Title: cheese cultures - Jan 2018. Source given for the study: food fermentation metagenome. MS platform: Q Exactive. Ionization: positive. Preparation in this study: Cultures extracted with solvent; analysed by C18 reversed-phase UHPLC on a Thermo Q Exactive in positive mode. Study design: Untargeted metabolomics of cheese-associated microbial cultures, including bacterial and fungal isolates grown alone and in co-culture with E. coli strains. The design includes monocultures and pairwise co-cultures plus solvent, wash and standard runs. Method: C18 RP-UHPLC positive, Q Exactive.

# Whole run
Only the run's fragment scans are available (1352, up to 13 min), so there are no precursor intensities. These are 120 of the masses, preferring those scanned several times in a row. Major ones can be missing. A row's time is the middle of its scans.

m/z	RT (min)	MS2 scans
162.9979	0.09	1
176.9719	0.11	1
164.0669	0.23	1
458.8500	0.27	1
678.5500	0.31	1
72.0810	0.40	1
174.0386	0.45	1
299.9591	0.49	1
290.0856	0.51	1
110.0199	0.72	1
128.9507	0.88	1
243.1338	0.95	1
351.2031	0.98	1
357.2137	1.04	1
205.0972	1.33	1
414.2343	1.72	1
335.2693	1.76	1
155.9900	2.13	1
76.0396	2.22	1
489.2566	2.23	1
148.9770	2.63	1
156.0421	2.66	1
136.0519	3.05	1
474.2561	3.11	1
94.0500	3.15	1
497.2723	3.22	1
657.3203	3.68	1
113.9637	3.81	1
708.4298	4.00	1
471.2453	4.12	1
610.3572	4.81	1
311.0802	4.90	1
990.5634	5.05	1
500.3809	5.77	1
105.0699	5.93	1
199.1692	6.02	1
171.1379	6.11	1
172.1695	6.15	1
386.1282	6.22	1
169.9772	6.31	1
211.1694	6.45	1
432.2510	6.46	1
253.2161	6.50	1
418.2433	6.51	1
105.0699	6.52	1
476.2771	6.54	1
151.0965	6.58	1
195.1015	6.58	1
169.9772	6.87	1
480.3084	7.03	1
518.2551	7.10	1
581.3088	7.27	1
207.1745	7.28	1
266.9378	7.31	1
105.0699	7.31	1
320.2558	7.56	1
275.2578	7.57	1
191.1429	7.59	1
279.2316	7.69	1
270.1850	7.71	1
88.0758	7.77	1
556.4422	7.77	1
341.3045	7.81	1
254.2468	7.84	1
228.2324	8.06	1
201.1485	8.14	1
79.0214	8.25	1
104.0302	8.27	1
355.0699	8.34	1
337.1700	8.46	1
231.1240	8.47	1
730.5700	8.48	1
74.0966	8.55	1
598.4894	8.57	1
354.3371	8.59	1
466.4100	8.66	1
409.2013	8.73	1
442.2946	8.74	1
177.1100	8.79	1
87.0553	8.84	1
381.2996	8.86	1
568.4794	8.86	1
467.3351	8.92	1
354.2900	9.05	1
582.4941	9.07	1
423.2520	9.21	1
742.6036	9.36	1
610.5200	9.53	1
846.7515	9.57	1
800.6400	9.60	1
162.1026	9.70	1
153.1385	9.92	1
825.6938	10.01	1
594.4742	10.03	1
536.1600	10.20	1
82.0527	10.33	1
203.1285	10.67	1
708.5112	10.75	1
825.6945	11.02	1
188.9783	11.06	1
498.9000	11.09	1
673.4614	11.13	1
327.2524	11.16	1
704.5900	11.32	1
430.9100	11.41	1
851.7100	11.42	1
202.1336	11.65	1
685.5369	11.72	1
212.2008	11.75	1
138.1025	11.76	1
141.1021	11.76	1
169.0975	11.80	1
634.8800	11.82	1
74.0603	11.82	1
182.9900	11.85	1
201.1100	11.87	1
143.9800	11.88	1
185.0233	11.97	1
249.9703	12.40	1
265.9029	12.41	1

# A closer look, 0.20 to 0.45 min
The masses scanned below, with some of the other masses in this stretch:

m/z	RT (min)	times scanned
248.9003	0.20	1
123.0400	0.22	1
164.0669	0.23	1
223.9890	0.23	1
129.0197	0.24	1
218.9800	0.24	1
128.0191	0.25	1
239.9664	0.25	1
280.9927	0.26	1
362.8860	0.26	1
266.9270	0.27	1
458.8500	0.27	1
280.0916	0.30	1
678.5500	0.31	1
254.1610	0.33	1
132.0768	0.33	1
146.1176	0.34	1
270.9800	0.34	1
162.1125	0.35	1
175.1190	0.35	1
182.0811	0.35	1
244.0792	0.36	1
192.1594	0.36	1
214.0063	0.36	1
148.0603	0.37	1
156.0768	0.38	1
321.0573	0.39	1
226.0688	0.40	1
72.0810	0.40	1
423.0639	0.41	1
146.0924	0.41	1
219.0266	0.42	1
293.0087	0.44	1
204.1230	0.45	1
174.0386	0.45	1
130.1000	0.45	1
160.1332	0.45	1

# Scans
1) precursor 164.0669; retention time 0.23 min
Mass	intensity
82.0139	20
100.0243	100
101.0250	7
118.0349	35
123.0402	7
Reads as magnesium adduct ion (MgC6H10N3O+). (p = 0.56)

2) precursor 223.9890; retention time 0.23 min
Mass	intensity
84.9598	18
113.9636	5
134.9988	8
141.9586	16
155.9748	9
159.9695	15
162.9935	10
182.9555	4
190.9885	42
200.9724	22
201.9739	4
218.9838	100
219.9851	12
Likely metal adduct ion. (p = 0.58)

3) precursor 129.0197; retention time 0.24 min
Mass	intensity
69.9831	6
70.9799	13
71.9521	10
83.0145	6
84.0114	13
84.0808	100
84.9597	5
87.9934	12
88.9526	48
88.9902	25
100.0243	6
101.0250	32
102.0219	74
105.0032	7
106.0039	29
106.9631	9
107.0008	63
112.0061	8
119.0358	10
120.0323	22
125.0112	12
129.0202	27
Precursor loses CO to 101.0250.

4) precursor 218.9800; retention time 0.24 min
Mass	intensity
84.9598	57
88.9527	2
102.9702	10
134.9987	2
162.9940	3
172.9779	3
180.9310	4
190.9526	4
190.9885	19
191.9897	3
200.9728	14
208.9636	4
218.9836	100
Likely inorganic or metal-containing ion. (p = 0.80)

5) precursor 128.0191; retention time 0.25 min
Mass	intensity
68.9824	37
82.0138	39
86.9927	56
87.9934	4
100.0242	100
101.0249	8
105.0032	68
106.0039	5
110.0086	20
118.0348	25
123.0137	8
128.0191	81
Reads as magnesium adduct ion (MgC3H6NO3+). (p = 0.73)

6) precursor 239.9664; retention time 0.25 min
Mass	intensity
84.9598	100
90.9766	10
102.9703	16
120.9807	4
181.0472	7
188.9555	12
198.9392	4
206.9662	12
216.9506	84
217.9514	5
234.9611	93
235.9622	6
Likely inorganic or metal-containing ion. (p = 0.80)

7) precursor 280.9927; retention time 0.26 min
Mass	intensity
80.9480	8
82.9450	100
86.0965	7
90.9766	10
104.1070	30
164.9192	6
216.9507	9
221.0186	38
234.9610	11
Likely inorganic or metal-containing ion. (p = 0.80)

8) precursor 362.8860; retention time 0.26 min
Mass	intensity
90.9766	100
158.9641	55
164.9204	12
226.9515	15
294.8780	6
Likely inorganic or metal-containing ion. (p = 0.80)

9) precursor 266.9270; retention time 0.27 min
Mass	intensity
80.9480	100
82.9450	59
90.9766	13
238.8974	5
Likely inorganic or metal-containing ion. (p = 0.80)

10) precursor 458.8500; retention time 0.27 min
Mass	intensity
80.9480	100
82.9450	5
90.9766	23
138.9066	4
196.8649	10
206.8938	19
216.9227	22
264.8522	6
Likely inorganic or metal-containing ion. (p = 0.65)

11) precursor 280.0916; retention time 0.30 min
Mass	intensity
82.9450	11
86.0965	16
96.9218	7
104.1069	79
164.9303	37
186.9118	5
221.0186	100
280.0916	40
[M+Na]+ of C8H20NO6P; best candidate, uncertain: Glycero-3-phosphocholine, C[N+](C)(C)CCOP(=O)([O-])OCC(O)CO. A better scan would help confirm this. (p = 0.63).
Assigned peaks:
  280.0916 precursor
  221.0186 C5H11NaO6P+
  104.1069 C5H14NO+
  86.0965 C5H12N+
Ranked candidates for C8H20NO6P [M+Na]+:
  0.63 Glycero-3-phosphocholine, C[N+](C)(C)CCOP(=O)([O-])OCC(O)CO
  0.05 beta-glycerylphosphocholine, C[N+](C)(C)CCOP(=O)([O-])OC(CO)CO
  0.32 not listed

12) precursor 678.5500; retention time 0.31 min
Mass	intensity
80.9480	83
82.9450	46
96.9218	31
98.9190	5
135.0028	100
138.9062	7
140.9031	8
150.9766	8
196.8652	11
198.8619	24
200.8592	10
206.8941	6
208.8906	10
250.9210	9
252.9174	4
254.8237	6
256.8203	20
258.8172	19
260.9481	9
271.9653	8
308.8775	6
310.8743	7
Likely inorganic or metal-containing ion. (p = 0.65)

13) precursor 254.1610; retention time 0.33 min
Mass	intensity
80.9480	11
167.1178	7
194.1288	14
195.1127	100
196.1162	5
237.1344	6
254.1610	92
[M+H]+ of C11H19N5O2; a weak lead is Verpacamide A, NC(N)=NCCCC1NC(=O)C2CCCN2C1=O or something close to it. (p = 0.60). Class: Carboxylic acids and derivatives.
Assigned peaks:
  254.1610 precursor
  237.1344 C11H17N4O2+
  195.1127 C10H15N2O2+
  194.1288 C10H16N3O+
  167.1178 C9H15N2O+

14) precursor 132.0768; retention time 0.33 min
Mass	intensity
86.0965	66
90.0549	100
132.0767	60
[M+H]+ of C4H9N3O2, probably Creatine, CN(CC(=O)O)C(=N)N. (p = 0.89).
Assigned peaks:
  132.0767 precursor
  90.0549 C3H8NO2+
Ranked candidates for C4H9N3O2 [M+H]+:
  0.89 Creatine, CN(CC(=O)O)C(=N)N
  0.11 not listed

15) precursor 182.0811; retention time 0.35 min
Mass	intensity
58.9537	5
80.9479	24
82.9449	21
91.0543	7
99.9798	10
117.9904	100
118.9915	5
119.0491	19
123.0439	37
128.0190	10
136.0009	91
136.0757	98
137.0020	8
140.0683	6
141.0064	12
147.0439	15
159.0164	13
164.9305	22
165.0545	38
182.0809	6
Composition C9H12NO3+; not identified further. A better scan would help confirm this. Some main peaks are unassigned, so the spectrum may be mixed.

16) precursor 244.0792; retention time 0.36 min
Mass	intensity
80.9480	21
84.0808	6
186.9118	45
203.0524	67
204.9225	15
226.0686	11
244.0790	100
Ion C8H15NNaO6+, likely [M+Na]+ of C8H15NO6; structure open.

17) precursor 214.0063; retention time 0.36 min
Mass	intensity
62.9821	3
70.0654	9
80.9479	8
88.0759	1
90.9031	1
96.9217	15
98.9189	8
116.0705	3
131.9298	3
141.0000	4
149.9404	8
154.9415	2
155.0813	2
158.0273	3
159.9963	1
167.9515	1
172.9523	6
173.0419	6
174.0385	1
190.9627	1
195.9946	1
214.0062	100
Unknown.

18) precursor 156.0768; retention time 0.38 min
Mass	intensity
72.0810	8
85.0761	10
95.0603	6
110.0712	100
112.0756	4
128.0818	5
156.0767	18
[M+H]+ of C6H9N3O2, probably histidine, NC(Cc1c[nH]cn1)C(=O)O. (p = 0.88).
Assigned peaks:
  156.0767 precursor
  128.0818 C5H10N3O+
  110.0712 C5H8N3+ histidine immonium
  95.0603 C5H7N2+
  85.0761 C4H9N2+
  72.0810 C4H10N+
Ranked candidates for C6H9N3O2 [M+H]+:
  0.88 histidine, NC(Cc1c[nH]cn1)C(=O)O
  0.12 not listed

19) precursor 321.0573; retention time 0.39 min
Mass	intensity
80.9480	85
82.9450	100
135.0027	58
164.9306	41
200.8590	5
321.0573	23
Likely inorganic or metal-containing ion. (p = 0.80)

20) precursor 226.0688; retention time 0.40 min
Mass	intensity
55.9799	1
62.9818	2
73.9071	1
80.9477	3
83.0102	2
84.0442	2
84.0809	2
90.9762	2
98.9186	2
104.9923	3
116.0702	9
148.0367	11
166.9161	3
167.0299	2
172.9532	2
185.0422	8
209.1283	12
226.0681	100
Composition C8H13NNaO5+; not identified further. This ion alone may not settle the call. (p = 0.94).
Assigned peaks:
  226.0681 precursor
  185.0422 C6H10NaO5+
  148.0367 C6H7NNaO2+
  116.0702 C5H10NO2+
  84.0809 C5H10N+
  84.0442 C4H6NO+
  83.0102 C2H4NaO2+

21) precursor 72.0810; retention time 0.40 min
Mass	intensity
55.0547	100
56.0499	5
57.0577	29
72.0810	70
Composition C4H10N+; not identified further. May be an in-source fragment. (p = 1.00).
Assigned peaks:
  72.0810 precursor
  56.0499 C3H6N+
  55.0547 C4H7+

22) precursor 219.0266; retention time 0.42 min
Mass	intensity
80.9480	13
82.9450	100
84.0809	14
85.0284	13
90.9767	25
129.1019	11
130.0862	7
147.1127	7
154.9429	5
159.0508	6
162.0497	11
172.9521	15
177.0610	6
Small ions: 85.0284 C4H5O2+.

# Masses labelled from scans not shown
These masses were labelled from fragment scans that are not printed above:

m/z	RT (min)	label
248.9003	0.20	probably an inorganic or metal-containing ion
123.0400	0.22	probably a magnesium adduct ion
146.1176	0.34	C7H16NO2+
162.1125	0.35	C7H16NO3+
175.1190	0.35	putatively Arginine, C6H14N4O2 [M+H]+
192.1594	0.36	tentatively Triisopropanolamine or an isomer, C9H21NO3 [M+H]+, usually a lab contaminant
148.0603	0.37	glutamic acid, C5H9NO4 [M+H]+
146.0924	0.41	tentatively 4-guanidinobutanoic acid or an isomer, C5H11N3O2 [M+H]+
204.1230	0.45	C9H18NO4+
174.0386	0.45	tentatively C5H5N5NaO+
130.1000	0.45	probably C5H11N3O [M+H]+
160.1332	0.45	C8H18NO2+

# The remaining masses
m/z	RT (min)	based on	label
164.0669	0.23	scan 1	probably a magnesium adduct ion
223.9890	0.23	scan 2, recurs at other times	probably a metal adduct ion (perhaps background, or a peak's tail)
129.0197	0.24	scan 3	unassigned
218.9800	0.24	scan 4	probably an inorganic or metal-containing ion
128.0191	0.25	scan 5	probably a magnesium adduct ion
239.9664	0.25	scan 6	probably an inorganic or metal-containing ion
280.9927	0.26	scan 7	probably an inorganic or metal-containing ion
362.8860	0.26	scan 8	probably an inorganic or metal-containing ion
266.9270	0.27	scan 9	probably an inorganic or metal-containing ion
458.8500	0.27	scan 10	probably an inorganic or metal-containing ion
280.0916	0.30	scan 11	tentatively Glycero-3-phosphocholine, C8H20NO6P [M+Na]+
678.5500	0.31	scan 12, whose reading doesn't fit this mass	unassigned
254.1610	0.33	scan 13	tentatively Verpacamide A or an isomer, C11H19N5O2 [M+H]+
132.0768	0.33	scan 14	likely Creatine, C4H9N3O2 [M+H]+
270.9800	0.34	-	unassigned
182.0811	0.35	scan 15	probably C9H12NO3+ (the spectrum may be mixed)
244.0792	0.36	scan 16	probably C8H15NO6 [M+Na]+
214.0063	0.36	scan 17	unassigned
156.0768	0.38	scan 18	likely histidine, C6H9N3O2 [M+H]+
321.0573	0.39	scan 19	probably an inorganic or metal-containing ion
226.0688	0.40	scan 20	probably C8H13NNaO5+
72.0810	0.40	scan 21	C4H10N+
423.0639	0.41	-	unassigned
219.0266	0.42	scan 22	unassigned
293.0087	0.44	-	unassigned